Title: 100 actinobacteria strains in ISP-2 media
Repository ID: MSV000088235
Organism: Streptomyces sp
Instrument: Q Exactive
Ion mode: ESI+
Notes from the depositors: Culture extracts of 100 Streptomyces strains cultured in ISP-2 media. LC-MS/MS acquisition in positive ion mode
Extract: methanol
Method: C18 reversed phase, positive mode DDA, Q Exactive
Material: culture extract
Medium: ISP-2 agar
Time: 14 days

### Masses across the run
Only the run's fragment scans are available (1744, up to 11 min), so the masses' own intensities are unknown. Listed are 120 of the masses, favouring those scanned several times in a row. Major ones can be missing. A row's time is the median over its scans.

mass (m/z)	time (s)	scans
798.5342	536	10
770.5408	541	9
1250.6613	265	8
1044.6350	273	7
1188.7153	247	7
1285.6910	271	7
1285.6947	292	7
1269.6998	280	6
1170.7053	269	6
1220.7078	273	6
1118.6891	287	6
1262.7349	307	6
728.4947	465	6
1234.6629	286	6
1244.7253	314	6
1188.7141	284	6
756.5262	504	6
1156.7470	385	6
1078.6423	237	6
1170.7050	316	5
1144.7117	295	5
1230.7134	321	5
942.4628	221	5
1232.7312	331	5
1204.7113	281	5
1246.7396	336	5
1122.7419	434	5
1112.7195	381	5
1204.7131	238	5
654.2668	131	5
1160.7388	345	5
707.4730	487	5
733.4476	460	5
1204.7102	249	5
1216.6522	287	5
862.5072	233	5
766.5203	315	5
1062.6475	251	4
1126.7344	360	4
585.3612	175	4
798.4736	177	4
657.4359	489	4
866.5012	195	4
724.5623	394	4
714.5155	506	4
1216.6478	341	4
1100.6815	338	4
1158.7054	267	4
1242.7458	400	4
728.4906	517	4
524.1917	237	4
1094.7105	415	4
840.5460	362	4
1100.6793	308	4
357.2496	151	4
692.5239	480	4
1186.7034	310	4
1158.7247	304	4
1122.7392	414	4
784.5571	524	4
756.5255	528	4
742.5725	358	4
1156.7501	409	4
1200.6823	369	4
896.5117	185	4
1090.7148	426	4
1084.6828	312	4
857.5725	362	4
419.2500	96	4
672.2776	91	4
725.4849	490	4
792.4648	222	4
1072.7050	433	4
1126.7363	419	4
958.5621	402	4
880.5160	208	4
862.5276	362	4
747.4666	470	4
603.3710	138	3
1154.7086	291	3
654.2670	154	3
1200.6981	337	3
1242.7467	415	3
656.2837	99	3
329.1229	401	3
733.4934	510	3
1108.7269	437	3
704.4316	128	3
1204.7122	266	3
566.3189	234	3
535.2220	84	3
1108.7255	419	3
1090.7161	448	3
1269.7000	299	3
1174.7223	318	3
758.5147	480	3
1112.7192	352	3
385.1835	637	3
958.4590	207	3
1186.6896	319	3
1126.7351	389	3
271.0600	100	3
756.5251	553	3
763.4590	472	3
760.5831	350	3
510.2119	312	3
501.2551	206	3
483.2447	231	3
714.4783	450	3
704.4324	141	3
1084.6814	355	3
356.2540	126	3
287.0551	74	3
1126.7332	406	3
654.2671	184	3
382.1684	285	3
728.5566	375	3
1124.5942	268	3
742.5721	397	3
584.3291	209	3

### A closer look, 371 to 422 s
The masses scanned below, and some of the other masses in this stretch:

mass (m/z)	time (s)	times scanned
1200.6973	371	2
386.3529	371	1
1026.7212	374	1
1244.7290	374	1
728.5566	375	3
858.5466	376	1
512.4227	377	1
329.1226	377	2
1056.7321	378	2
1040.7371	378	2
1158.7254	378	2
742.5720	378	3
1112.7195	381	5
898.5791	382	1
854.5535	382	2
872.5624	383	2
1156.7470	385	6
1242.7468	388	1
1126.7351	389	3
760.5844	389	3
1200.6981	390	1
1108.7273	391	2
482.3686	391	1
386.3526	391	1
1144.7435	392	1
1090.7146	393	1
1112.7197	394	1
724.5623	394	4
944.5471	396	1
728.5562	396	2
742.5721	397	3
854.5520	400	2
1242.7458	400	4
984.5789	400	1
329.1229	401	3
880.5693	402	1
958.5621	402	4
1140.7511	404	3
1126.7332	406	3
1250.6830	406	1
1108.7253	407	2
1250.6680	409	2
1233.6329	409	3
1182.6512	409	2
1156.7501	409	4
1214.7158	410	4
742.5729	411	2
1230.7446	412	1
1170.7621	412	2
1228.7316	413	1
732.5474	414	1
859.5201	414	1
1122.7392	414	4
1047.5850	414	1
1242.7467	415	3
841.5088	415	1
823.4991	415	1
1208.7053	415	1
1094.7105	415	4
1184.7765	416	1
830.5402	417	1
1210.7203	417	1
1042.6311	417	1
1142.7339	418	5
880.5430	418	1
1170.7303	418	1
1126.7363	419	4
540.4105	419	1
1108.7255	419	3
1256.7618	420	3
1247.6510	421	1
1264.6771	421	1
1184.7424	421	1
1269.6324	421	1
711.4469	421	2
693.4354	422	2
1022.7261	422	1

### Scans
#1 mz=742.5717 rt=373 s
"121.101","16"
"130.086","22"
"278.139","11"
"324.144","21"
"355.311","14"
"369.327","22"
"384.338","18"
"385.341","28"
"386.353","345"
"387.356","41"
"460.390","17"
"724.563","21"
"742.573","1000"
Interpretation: Low-mass fragments fit 130.086 C6H12NO2+. Ranked ion formulas (unconfirmed): C44H76N3O6+, score 0.20.

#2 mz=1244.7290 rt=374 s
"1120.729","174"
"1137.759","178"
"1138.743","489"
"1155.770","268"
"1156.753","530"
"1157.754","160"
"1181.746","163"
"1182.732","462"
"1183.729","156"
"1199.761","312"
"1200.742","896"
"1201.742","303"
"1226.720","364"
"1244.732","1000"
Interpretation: Losses from the precursor: H2O to 1226.720, CO2 to 1200.742.

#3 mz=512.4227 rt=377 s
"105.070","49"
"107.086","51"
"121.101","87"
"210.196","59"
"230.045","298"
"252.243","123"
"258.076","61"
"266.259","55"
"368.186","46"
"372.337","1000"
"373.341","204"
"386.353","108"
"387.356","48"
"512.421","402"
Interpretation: Low-mass fragments fit 121.101 C9H13+, 107.086 C8H11+.

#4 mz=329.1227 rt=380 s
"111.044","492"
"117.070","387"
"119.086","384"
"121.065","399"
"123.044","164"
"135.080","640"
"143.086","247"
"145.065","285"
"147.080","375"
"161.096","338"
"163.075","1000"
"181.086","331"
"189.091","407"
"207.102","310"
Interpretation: Likely formula C15H20O8 ([M+H]+, ion C15H21O8+).
Assigned peaks:
- 207.102 C12H15O3+
- 189.091 C12H13O2+
- 181.086 C10H13O3+
- 163.075 C10H11O2+
- 161.096 C11H13O+
- 147.080 C10H11O+
- 145.065 C10H9O+
- 143.086 C11H11+
- 135.080 C9H11O+
- 123.044 C7H7O2+
- 121.065 C8H9O+
- 119.086 C9H11+
- 117.070 C9H9+
- 111.044 C6H7O2+

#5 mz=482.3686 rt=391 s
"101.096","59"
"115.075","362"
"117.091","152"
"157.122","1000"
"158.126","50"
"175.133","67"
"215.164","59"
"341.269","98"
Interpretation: Likely formula C24H48O8 ([M+NH4]+, ion C24H52NO8+).
Assigned peaks:
- 215.164 C12H23O3+
- 175.133 C9H19O3+
- 157.122 C9H17O2+
- 117.091 C6H13O2+
- 115.075 C6H11O2+
- 101.096 C6H13O+
Candidates for C24H48O8 [M+NH4]+, with the chance of each:
- C=CCOCC(C)OCC(C)OCC(C)OCC(C)OCC(C)OCC(C)OCC(C)O (in silico): 17%
- something else: 83%

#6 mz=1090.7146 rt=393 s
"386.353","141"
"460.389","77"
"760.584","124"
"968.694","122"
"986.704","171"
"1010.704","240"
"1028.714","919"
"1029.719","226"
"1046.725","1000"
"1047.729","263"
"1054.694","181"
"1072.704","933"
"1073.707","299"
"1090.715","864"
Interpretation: Losses from the precursor: H2O to 1072.704, 2 H2O to 1054.694, CO2 to 1046.725.

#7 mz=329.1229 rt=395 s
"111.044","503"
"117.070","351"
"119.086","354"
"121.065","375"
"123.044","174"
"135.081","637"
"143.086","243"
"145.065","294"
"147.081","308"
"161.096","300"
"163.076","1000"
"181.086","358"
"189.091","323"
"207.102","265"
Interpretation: Likely formula C15H20O8 ([M+H]+, ion C15H21O8+).
Assigned peaks:
- 207.102 C12H15O3+
- 189.091 C12H13O2+
- 181.086 C10H13O3+
- 163.076 C10H11O2+
- 161.096 C11H13O+
- 147.081 C10H11O+
- 145.065 C10H9O+
- 143.086 C11H11+
- 135.081 C9H11O+
- 123.044 C7H7O2+
- 121.065 C8H9O+
- 119.086 C9H11+
- 117.070 C9H9+
- 111.044 C6H7O2+

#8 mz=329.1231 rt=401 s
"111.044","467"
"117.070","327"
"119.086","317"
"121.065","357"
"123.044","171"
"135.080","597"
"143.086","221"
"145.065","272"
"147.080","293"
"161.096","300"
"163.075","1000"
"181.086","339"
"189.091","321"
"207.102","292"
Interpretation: Likely formula C15H20O8 ([M+H]+, ion C15H21O8+).
Assigned peaks:
- 207.102 C12H15O3+
- 189.091 C12H13O2+
- 181.086 C10H13O3+
- 163.075 C10H11O2+
- 161.096 C11H13O+
- 147.080 C10H11O+
- 145.065 C10H9O+
- 143.086 C11H11+
- 135.080 C9H11O+
- 123.044 C7H7O2+
- 121.065 C8H9O+
- 119.086 C9H11+
- 117.070 C9H9+
- 111.044 C6H7O2+

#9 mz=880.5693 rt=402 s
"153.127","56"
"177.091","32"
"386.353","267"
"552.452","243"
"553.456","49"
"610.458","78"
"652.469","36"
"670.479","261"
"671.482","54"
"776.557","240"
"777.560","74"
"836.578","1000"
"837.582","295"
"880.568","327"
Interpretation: Losses from the precursor: CO2 to 836.578. Low-mass fragments fit 153.127 C10H17O+.

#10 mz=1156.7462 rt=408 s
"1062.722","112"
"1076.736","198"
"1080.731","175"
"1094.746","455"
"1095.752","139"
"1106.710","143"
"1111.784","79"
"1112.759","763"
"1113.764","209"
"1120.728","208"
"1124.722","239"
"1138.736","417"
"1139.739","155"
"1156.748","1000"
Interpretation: The ion is C60H106N3O18+.
Assigned peaks:
- 1156.748 precursor
- 1138.736 C60H104N3O17+
- 1124.722 C59H102N3O17+
- 1120.728 C60H102N3O16+
- 1112.759 C59H106N3O16+
- 1106.710 C59H100N3O16+
- 1094.746 C59H104N3O15+
- 1080.731 C58H102N3O15+
- 1076.736 C59H102N3O14+
- 1062.722 C58H100N3O14+

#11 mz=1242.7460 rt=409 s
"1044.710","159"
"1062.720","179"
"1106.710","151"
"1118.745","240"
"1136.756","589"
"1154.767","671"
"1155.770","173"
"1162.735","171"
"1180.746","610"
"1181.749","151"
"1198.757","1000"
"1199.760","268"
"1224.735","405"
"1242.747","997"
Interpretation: Losses from the precursor: H2O to 1224.735, CO2 to 1198.757.

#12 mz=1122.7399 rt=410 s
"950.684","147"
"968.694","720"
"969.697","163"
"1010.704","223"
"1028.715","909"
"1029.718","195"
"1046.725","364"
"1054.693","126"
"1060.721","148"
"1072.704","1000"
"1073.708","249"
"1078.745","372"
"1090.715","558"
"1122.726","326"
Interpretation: Ion formula probably C60H104N3O16+. This ion alone may not settle the call.
Assigned peaks:
- 1090.715 C59H100N3O15+
- 1072.704 C59H98N3O14+
- 1054.693 C59H96N3O13+
- 1046.725 C58H100N3O13+
- 1028.715 C58H98N3O12+
- 1010.704 C58H96N3O11+
- 968.694 C56H94N3O10+

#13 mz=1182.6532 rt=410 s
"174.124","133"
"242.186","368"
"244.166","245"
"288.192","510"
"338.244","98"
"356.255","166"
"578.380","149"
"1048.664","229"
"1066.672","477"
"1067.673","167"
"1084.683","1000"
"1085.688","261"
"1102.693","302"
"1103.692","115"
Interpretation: Low-mass fragments fit 174.124 C7H16N3O2+.

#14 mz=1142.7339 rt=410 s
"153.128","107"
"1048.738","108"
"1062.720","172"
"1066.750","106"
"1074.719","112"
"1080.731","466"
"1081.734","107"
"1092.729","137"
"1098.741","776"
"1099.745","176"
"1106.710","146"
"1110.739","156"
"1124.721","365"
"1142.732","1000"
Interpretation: [M+H]+ of C59H103N3O18; a weak lead is Niphimycin, CNC(=N)NCCCC=CCCCC(C)CC(C)C1OC(=O)C(C)C(O)C=CC(C)C(O)CC(O)C(C)C(O)CCC(C)C(O)CC2(O)OC(CC(OC(=O)CC(=O)O)CC(O)CC(O)C(C)C(O)C=CC=CC1C)CC(O)C2O or something close to it. Likely class: Macrolides and analogues.
Assigned peaks:
- 1142.732 precursor
- 1124.721 C59H102N3O17+
- 1106.710 C59H100N3O16+
- 1098.741 C58H104N3O16+
- 1080.731 C58H102N3O15+
- 1062.720 C58H100N3O14+
- 153.128 C10H17O+
Candidates for C59H103N3O18 [M+H]+, with the chance of each:
- Niphimycin, CNC(=N)NCCCC=CCCCC(C)CC(C)C1OC(=O)C(C)C(O)C=CC(C)C(O)CC(O)C(C)C(O)CCC(C)C(O)CC2(O)OC(CC(OC(=O)CC(=O)O)CC(O)CC(O)C(C)C(O)C=CC=CC1C)CC(O)C2O: 24%
- Scopafungin, CC(CCCC=CCCCN(C)C(=N)N)CC(C)C1OC(=O)C(C)C(O)C=CC(C)C(O)C(C)C(O)C(C)C(O)CCCC(O)CC2(O)OC(CC(OC(=O)CC(=O)O)CC(O)CC(O)C(C)C(O)C=CC=CC1C)CC(O)C2O: 21%
- niphimycin C, CN=C(N)NCCCC=CCCCC(C)CC(C)C1OC(=O)C(C)C(O)C=CC(C)C(O)CC(O)C(C)C(O)CCC(C)C(O)CC2(O)OC(CC(O)CC(OC(=O)CC(=O)O)CC(O)C(C)C(O)C=CC=CC1C)CC(O)C2O: 11%
- something else: 44%

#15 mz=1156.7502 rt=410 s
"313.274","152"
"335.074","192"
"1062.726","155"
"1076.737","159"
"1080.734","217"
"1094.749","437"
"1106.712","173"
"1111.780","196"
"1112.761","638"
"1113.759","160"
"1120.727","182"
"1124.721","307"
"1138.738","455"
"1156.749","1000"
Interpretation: Likely formula C60H105N3O18 ([M+H]+, ion C60H106N3O18+).
Assigned peaks:
- 1156.749 precursor
- 1138.738 C60H104N3O17+
- 1124.721 C59H102N3O17+
- 1120.727 C60H102N3O16+
- 1112.761 C59H106N3O16+
- 1106.712 C59H100N3O16+
- 1094.749 C59H104N3O15+
- 1080.734 C58H102N3O15+
- 1076.737 C59H102N3O14+
- 1062.726 C56H104NO17+
- 313.274 C19H37O3+

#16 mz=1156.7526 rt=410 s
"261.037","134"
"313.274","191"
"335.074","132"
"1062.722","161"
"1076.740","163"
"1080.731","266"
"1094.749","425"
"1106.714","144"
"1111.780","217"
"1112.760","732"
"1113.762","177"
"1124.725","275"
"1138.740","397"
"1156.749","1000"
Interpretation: Likely formula C60H105N3O18 ([M+H]+, ion C60H106N3O18+).
Assigned peaks:
- 1156.749 precursor
- 1138.740 C60H104N3O17+
- 1124.725 C59H102N3O17+
- 1112.760 C59H106N3O16+
- 1106.714 C59H100N3O16+
- 1094.749 C59H104N3O15+
- 1080.731 C58H102N3O15+
- 1062.722 C58H100N3O14+
- 313.274 C19H37O3+
- 261.037 C11H7N3O5+•

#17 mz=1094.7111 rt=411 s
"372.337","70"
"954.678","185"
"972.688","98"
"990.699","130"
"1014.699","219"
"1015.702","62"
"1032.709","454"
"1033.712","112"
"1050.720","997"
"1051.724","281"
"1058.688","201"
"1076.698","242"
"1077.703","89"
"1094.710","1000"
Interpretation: Likely formula C58H99N3O16 ([M+H]+, ion C58H100N3O16+).
Assigned peaks:
- 1094.710 precursor
- 1076.698 C58H98N3O15+
- 1058.688 C58H96N3O14+
- 1050.720 C57H100N3O14+
- 1032.709 C57H98N3O13+
- 1014.699 C57H96N3O12+
- 990.699 C55H96N3O12+
- 972.688 C55H94N3O11+
- 954.678 C55H92N3O10+
- 372.337 C24H42N3+

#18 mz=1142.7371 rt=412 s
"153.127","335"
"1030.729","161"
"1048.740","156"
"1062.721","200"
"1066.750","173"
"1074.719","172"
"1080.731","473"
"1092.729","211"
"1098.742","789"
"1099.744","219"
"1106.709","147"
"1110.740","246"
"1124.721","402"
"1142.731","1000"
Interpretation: [M+H]+ of C59H103N3O18; a weak lead is Niphimycin, CNC(=N)NCCCC=CCCCC(C)CC(C)C1OC(=O)C(C)C(O)C=CC(C)C(O)CC(O)C(C)C(O)CCC(C)C(O)CC2(O)OC(CC(OC(=O)CC(=O)O)CC(O)CC(O)C(C)C(O)C=CC=CC1C)CC(O)C2O or something close to it. Likely class: Macrolides and analogues.
Assigned peaks:
- 1142.731 precursor
- 1124.721 C59H102N3O17+
- 1106.709 C59H100N3O16+
- 1098.742 C58H104N3O16+
- 1080.731 C58H102N3O15+
- 1062.721 C58H100N3O14+
- 1030.729 C58H100N3O12+
- 153.127 C10H17O+
Candidates for C59H103N3O18 [M+H]+, with the chance of each:
- Niphimycin, CNC(=N)NCCCC=CCCCC(C)CC(C)C1OC(=O)C(C)C(O)C=CC(C)C(O)CC(O)C(C)C(O)CCC(C)C(O)CC2(O)OC(CC(OC(=O)CC(=O)O)CC(O)CC(O)C(C)C(O)C=CC=CC1C)CC(O)C2O: 23%
- Scopafungin, CC(CCCC=CCCCN(C)C(=N)N)CC(C)C1OC(=O)C(C)C(O)C=CC(C)C(O)C(C)C(O)C(C)C(O)CCCC(O)CC2(O)OC(CC(OC(=O)CC(=O)O)CC(O)CC(O)C(C)C(O)C=CC=CC1C)CC(O)C2O: 21%
- niphimycin C, CN=C(N)NCCCC=CCCCC(C)CC(C)C1OC(=O)C(C)C(O)C=CC(C)C(O)CC(O)C(C)C(O)CCC(C)C(O)CC2(O)OC(CC(O)CC(OC(=O)CC(=O)O)CC(O)C(C)C(O)C=CC=CC1C)CC(O)C2O: 11%
- something else: 45%

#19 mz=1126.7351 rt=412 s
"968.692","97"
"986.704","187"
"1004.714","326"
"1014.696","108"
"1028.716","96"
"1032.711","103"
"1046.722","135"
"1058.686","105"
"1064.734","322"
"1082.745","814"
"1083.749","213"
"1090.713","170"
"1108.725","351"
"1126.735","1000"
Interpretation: Losses from the precursor: H2O to 1108.725, 2 H2O to 1090.713, CO2 to 1082.745.

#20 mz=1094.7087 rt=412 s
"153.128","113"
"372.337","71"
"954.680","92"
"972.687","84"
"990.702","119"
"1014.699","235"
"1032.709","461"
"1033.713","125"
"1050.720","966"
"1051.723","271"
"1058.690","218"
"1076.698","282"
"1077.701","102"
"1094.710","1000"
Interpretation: Likely formula C58H99N3O16 ([M+H]+, ion C58H100N3O16+).
Assigned peaks:
- 1094.710 precursor
- 1076.698 C58H98N3O15+
- 1058.690 C58H96N3O14+
- 1050.720 C57H100N3O14+
- 1032.709 C57H98N3O13+
- 1014.699 C57H96N3O12+
- 990.702 C55H96N3O12+
- 972.687 C55H94N3O11+
- 372.337 C24H42N3+
- 153.128 C10H17O+

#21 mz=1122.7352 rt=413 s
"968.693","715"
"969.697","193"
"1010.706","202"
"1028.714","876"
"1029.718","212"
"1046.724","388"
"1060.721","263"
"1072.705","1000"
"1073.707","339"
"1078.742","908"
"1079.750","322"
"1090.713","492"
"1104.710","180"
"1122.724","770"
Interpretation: Ion formula probably C60H104N3O16+. This ion alone may not settle the call.
Assigned peaks:
- 1104.710 C60H100N2O16+•
- 1090.713 C59H100N3O15+
- 1072.705 C59H98N3O14+
- 1060.721 C59H100N2O14+•
- 1046.724 C58H100N3O13+
- 1028.714 C58H98N3O12+
- 1010.706 C58H96N3O11+
- 968.693 C56H94N3O10+

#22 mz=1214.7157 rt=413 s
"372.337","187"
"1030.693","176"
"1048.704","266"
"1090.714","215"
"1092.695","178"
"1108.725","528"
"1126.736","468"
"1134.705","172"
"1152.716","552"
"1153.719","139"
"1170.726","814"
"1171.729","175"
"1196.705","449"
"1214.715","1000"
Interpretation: [M+H]+ of C61H103N3O21; a weak lead is Malonylniphimycin, CNC(=N)NCCCC=CCCCC(C)CC(C)C1OC(=O)C(C)C(O)C=CC(C)C(O)CC(O)C(C)C(O)CCC(C)C(O)CC2(O)OC(CC(OC(=O)CC(=O)O)CC(O)CC(O)CC(O)C=CC=CC1C)CC(OC(=O)CC(=O)O)C2O or something close to it.
Assigned peaks:
- 1214.715 precursor
- 1196.705 C61H102N3O20+
- 1170.726 C60H104N3O19+
- 1152.716 C60H102N3O18+
- 1134.705 C60H100N3O17+
- 1126.736 C59H104N3O17+
- 1108.725 C59H102N3O16+
- 1092.695 C58H98N3O16+
- 1090.714 C59H100N3O15+
- 1048.704 C57H98N3O14+
- 1030.693 C57H96N3O13+
- 372.337 C24H42N3+
Candidates for C61H103N3O21 [M+H]+, with the chance of each:
- Malonylniphimycin, CNC(=N)NCCCC=CCCCC(C)CC(C)C1OC(=O)C(C)C(O)C=CC(C)C(O)CC(O)C(C)C(O)CCC(C)C(O)CC2(O)OC(CC(OC(=O)CC(=O)O)CC(O)CC(O)CC(O)C=CC=CC1C)CC(OC(=O)CC(=O)O)C2O: 18%
- something else: 82%

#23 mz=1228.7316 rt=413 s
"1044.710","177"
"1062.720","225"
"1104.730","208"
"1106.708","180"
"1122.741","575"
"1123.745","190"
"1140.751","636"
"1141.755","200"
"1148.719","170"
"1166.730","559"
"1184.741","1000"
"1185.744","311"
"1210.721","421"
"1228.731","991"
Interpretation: Likely formula C62H105N3O21 ([M+H]+, ion C62H106N3O21+). Likely class: Carboxylic acids and derivatives.
Assigned peaks:
- 1228.731 precursor
- 1210.721 C62H104N3O20+
- 1184.741 C61H106N3O19+
- 1166.730 C61H104N3O18+
- 1148.719 C61H102N3O17+
- 1140.751 C60H106N3O17+
- 1122.741 C60H104N3O16+
- 1106.708 C59H100N3O16+
- 1104.730 C60H102N3O15+
- 1062.720 C58H100N3O14+
- 1044.710 C58H98N3O13+
Candidates for C62H105N3O21 [M+H]+, with the chance of each:
- 19-O-malonylniphimycin, CNC(=N)NCCCC=CCCCC(C)CC(C)C1OC(=O)C(C)C(O)C=CC(C)C(O)CC(O)C(C)C(O)CCC(C)C(O)CC2(O)OC(CC(OC(=O)CC(=O)O)CC(O)CC(O)C(C)C(O)C=CC=CC1C)CC(OC(=O)CC(=O)O)C2O: 16%
- Niphimycin D, CN=C(N)NCCCC=CCCCC(C)CC(C)C1OC(=O)C(C)C(O)C=CC(C)C(O)CC(O)C(C)C(O)CCC(C)C(O)CC2(O)OC(CC(O)CC(OC(=O)CC(=O)O)CC(O)C(C)C(O)C=CC=CC1C)CC(OC(=O)CC(=O)O)C2O: 9%
- Niphimycin E, CNC(=N)NCCCC=CCCCC(C)CC(C)C1OC(=O)C(C)C(O)C=CC(C)C(O)CC(O)C(C)C(O)CCC(C)C(OC(=O)CC(=O)O)CC2(O)OC(CC(OC(=O)CC(=O)O)CC(O)CC(O)C(C)C(O)C=CC=CC1C)CC(O)C2O: 4%
- CNC(=N)NCCCC=CCCCC(C)CC(C)C1OC(=O)C(C)C(O)C=CC(C)C(O)CC(O)C(C)C(O)CCC(C)C(O)CC2(O)OC(CC(OC(=O)CC(=O)O)CC(O)CC(O)C(C)C(O)C=CC=CC1C)CC(O)C2OC(=O)CC(=O)O: 3%
- something else: 68%

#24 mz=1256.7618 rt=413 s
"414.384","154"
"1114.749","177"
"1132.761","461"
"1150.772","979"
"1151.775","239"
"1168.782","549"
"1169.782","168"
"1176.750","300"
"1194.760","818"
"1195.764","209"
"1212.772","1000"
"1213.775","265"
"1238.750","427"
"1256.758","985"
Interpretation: Losses from the precursor: H2O to 1238.750, CO2 to 1212.772.

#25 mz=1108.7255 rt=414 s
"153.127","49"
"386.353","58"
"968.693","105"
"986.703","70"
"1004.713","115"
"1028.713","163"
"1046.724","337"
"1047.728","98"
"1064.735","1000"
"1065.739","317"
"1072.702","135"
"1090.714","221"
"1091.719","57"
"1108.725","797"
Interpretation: Losses from the precursor: H2O to 1090.714, 2 H2O to 1072.702, CO2 to 1064.735.

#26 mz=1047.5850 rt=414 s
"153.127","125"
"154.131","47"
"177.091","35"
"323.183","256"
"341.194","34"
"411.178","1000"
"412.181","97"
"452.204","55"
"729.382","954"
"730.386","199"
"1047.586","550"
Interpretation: Level 2: Elaiophylin | C54H88O18 | [M+Na]+ | CCC1C(C)OC(O)(C(C)C(O)C(C)C2OC(=O)C=CC=CC(C)C(C(C)C(O)C(C)C3(O)CC(OC4CC(O)C(O)C(C)O4)C(CC)C(C)O3)OC(=O)C=CC=CC2C)CC1OC1CC(O)C(O)C(C)O1.
Assigned peaks:
- 1047.586 precursor
- 411.178 C22H28NaO6+
- 341.194 C16H30NaO6+
- 323.183 C16H28NaO5+

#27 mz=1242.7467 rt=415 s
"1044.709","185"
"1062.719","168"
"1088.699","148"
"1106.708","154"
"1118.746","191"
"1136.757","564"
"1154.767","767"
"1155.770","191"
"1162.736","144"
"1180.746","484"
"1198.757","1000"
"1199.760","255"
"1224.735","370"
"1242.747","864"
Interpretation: Losses from the precursor: H2O to 1224.735, CO2 to 1198.757.

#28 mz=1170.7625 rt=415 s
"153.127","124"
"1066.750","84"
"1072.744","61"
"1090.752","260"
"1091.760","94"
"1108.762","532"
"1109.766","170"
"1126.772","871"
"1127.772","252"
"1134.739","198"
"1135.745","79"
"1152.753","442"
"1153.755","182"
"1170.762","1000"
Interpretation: Losses from the precursor: H2O to 1152.753, 2 H2O to 1134.739, CO2 to 1126.772. Low-mass fragments fit 153.127 C10H17O+.

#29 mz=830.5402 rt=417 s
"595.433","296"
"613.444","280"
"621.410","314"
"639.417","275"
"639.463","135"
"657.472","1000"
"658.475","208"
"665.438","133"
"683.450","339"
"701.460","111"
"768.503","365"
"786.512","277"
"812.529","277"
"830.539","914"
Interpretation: Losses from the precursor: H2O to 812.529.

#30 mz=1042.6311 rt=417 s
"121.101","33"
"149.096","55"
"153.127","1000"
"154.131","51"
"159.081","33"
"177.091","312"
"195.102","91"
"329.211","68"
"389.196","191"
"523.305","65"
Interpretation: Appears at about the same time as scan 26, and the two masses fit one molecule, C54H88O18, as [M+Na]+ there and [M+NH4]+ here. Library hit: Elaiophylin; C54H88O18; [M+NH4]+; O1C(=O)C=CC=CC(C)C(C(C)C(O)C(C)C2(O)CC(OC3CC(O)C(O)C(C)O3)C(CC)C(C)O2)OC(=O)C=CC=CC(C)C1C(C)C(O)C(C)C1(O)CC(OC2CC(O)C(O)C(C)O2)C(CC)C(C)O1.
Assigned peaks:
- 389.196 C22H29O6+
- 329.211 C21H29O3+
- 195.102 C11H15O3+
- 177.091 C11H13O2+
- 159.081 C11H11O+
- 153.127 C10H17O+
- 149.096 C10H13O+
- 121.101 C9H13+

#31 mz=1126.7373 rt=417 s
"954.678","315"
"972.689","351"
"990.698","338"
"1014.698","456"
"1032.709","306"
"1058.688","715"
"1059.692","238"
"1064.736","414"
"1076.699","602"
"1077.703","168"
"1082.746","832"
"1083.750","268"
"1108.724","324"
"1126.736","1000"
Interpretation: Losses from the precursor: H2O to 1108.724, CO2 to 1082.746.

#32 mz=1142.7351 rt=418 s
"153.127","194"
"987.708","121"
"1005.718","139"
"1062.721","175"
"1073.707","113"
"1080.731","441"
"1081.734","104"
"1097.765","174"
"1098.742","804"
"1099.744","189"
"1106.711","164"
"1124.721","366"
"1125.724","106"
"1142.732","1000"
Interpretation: [M+H]+ of C59H103N3O18; a weak lead is Niphimycin, CNC(=N)NCCCC=CCCCC(C)CC(C)C1OC(=O)C(C)C(O)C=CC(C)C(O)CC(O)C(C)C(O)CCC(C)C(O)CC2(O)OC(CC(OC(=O)CC(=O)O)CC(O)CC(O)C(C)C(O)C=CC=CC1C)CC(O)C2O or something close to it.
Assigned peaks:
- 1142.732 precursor
- 1124.721 C59H102N3O17+
- 1106.711 C59H100N3O16+
- 1098.742 C58H104N3O16+
- 1080.731 C58H102N3O15+
- 1073.707 C56H101N2O17+
- 1062.721 C58H100N3O14+
- 1005.718 C53H101N2O15+
- 987.708 C53H99N2O14+
- 153.127 C10H17O+
Candidates for C59H103N3O18 [M+H]+, with the chance of each:
- Niphimycin, CNC(=N)NCCCC=CCCCC(C)CC(C)C1OC(=O)C(C)C(O)C=CC(C)C(O)CC(O)C(C)C(O)CCC(C)C(O)CC2(O)OC(CC(OC(=O)CC(=O)O)CC(O)CC(O)C(C)C(O)C=CC=CC1C)CC(O)C2O: 24%
- Scopafungin, CC(CCCC=CCCCN(C)C(=N)N)CC(C)C1OC(=O)C(C)C(O)C=CC(C)C(O)C(C)C(O)C(C)C(O)CCCC(O)CC2(O)OC(CC(OC(=O)CC(=O)O)CC(O)CC(O)C(C)C(O)C=CC=CC1C)CC(O)C2O: 21%
- niphimycin C, CN=C(N)NCCCC=CCCCC(C)CC(C)C1OC(=O)C(C)C(O)C=CC(C)C(O)CC(O)C(C)C(O)CCC(C)C(O)CC2(O)OC(CC(O)CC(OC(=O)CC(=O)O)CC(O)C(C)C(O)C=CC=CC1C)CC(O)C2O: 11%
- something else: 44%

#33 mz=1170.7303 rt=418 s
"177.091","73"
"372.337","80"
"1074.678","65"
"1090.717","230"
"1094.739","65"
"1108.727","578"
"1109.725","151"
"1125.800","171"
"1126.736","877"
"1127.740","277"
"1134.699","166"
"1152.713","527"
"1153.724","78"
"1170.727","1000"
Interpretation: Unassigned.

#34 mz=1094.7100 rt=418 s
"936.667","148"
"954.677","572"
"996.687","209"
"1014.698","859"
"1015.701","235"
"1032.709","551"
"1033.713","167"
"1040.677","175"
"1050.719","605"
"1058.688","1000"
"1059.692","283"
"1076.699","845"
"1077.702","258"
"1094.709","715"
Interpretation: Likely formula C58H99N3O16 ([M+H]+, ion C58H100N3O16+).
Assigned peaks:
- 1094.709 precursor
- 1076.699 C58H98N3O15+
- 1058.688 C58H96N3O14+
- 1050.719 C57H100N3O14+
- 1040.677 C58H94N3O13+
- 1032.709 C57H98N3O13+
- 1014.698 C57H96N3O12+
- 996.687 C57H94N3O11+
- 954.677 C55H92N3O10+
- 936.667 C55H90N3O9+

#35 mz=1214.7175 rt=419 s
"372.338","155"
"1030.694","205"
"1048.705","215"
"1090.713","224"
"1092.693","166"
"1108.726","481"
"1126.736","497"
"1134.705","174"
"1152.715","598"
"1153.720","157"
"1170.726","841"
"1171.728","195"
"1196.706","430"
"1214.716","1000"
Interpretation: [M+H]+ of C61H103N3O21; a weak lead is Malonylniphimycin, CNC(=N)NCCCC=CCCCC(C)CC(C)C1OC(=O)C(C)C(O)C=CC(C)C(O)CC(O)C(C)C(O)CCC(C)C(O)CC2(O)OC(CC(OC(=O)CC(=O)O)CC(O)CC(O)CC(O)C=CC=CC1C)CC(OC(=O)CC(=O)O)C2O or something close to it.
Assigned peaks:
- 1214.716 precursor
- 1196.706 C61H102N3O20+
- 1170.726 C60H104N3O19+
- 1152.715 C60H102N3O18+
- 1134.705 C60H100N3O17+
- 1126.736 C59H104N3O17+
- 1108.726 C59H102N3O16+
- 1092.693 C58H98N3O16+
- 1090.713 C59H100N3O15+
- 1048.705 C57H98N3O14+
- 1030.694 C57H96N3O13+
- 372.338 C24H42N3+
Candidates for C61H103N3O21 [M+H]+, with the chance of each:
- Malonylniphimycin, CNC(=N)NCCCC=CCCCC(C)CC(C)C1OC(=O)C(C)C(O)C=CC(C)C(O)CC(O)C(C)C(O)CCC(C)C(O)CC2(O)OC(CC(OC(=O)CC(=O)O)CC(O)CC(O)CC(O)C=CC=CC1C)CC(OC(=O)CC(=O)O)C2O: 18%
- something else: 82%

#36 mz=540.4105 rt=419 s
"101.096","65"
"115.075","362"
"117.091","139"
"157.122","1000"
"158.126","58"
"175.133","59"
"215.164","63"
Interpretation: Likely formula C27H54O9 ([M+NH4]+, ion C27H58NO9+).
Assigned peaks:
- 215.164 C12H23O3+
- 175.133 C9H19O3+
- 157.122 C9H17O2+
- 117.091 C6H13O2+
- 115.075 C6H11O2+
- 101.096 C6H13O+
Candidates for C27H54O9 [M+NH4]+, with the chance of each:
- C=CCOCC(C)OCC(C)OCC(C)OCC(C)OCC(C)OCC(C)OCC(C)OCC(C)O (in silico): 14%
- C=CCOC(C)COC(C)COC(C)COC(C)COC(C)COC(C)COC(C)COC(C)CO (in silico): 4%
- something else: 82%

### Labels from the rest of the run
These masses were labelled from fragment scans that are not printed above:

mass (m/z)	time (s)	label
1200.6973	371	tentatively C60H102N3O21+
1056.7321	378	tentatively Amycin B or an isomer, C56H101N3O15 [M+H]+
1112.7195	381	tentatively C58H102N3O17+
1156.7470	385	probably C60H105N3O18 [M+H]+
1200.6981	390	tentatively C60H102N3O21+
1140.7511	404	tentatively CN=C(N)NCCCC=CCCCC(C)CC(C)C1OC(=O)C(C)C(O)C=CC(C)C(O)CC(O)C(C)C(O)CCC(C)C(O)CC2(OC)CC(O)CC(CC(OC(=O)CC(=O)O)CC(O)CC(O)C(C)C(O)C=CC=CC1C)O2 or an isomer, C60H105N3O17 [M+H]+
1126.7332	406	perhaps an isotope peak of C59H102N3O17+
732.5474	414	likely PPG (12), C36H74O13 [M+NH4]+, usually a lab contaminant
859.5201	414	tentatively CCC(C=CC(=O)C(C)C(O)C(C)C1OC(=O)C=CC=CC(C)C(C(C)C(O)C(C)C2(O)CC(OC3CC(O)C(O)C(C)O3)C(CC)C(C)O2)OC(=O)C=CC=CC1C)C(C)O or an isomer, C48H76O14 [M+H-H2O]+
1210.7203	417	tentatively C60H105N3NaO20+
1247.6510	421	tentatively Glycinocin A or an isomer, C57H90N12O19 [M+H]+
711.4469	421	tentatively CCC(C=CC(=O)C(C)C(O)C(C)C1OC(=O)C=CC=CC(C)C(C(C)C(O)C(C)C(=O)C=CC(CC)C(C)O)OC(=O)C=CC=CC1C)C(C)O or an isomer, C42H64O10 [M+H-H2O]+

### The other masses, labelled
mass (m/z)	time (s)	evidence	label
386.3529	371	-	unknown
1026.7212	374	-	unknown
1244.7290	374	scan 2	unknown
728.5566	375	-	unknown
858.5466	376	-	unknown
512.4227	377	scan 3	unknown
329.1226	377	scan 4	probably C15H20O8 [M+H]+
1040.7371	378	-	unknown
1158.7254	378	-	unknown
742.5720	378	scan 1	unknown
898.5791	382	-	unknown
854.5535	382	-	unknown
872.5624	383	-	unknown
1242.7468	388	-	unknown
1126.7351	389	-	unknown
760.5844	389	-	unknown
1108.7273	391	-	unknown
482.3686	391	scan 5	probably C24H48O8 [M+NH4]+
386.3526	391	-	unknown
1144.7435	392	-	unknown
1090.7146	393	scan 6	unknown
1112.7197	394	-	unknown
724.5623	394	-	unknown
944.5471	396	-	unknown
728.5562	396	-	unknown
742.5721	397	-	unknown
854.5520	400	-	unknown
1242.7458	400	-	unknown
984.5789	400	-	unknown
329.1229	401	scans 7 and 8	probably C15H20O8 [M+H]+
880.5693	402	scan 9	unknown
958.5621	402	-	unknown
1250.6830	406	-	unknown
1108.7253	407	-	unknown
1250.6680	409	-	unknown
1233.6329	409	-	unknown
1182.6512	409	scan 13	unknown
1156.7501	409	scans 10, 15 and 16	probably C60H105N3O18 [M+H]+
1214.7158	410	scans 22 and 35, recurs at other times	tentatively Malonylniphimycin or an isomer, C61H103N3O21 [M+H]+ (perhaps background, or a peak's tail)
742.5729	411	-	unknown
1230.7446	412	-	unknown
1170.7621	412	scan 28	unknown
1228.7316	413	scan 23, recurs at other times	probably C62H105N3O21 [M+H]+ (perhaps background, or a peak's tail)
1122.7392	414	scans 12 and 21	tentatively C60H104N3O16+
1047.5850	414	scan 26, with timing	probably [M+Na]+ of the molecule that gives 1042.6311 (putatively Elaiophylin)
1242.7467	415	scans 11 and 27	unknown
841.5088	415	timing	probably [M+H-2H2O]+ of the molecule that gives 859.5201 (C48H76O14)
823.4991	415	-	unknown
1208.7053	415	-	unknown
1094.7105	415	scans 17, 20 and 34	probably C58H99N3O16 [M+H]+
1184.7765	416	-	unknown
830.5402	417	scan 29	unknown
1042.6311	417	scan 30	putatively Elaiophylin, C54H88O18 [M+NH4]+
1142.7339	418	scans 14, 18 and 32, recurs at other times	tentatively Niphimycin or an isomer, C59H103N3O18 [M+H]+ (perhaps background, or a peak's tail)
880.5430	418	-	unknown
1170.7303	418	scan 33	unknown
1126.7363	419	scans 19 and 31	unknown
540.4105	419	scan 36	probably C27H54O9 [M+NH4]+
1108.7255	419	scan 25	unknown
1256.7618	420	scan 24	unknown
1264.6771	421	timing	probably [M+NH4]+ of the molecule that gives 1247.6510 (tentatively Glycinocin A or an isomer)
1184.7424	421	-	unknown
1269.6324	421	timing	probably [M+Na]+ of the molecule that gives 1247.6510 (tentatively Glycinocin A or an isomer)
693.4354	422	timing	probably [M+H-2H2O]+ of the molecule that gives 711.4469 (C42H64O10)
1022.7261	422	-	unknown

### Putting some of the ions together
- At 414 s, 2 masses probably come from one molecule, tentatively CCC(C=CC(=O)C(C)C(O)C(C)C1OC(=O)C=CC=CC(C)C(C(C)C(O)C(C)C2(O)CC(OC3CC(O)C(O)C(C)O3)C(CC)C(C)O2)OC(=O)C=CC=CC1C)C(C)O or an isomer (C48H76O14): 859.5201 [M+H-H2O]+ and 841.5088 [M+H-2H2O]+.
- At 417 s, 2 masses probably come from one molecule, putatively Elaiophylin (C54H88O18): 1042.6311 [M+NH4]+ and 1047.5850 [M+Na]+.
- At 421 s, 3 masses probably come from one molecule, tentatively Glycinocin A or an isomer (C57H90N12O19): 1247.6510 [M+H]+, 1269.6324 [M+Na]+ and 1264.6771 [M+NH4]+.
- At 421 s, 2 masses probably come from one molecule, tentatively CCC(C=CC(=O)C(C)C(O)C(C)C1OC(=O)C=CC=CC(C)C(C(C)C(O)C(C)C(=O)C=CC(CC)C(C)O)OC(=O)C=CC=CC1C)C(C)O or an isomer (C42H64O10): 711.4469 [M+H-H2O]+ and 693.4354 [M+H-2H2O]+.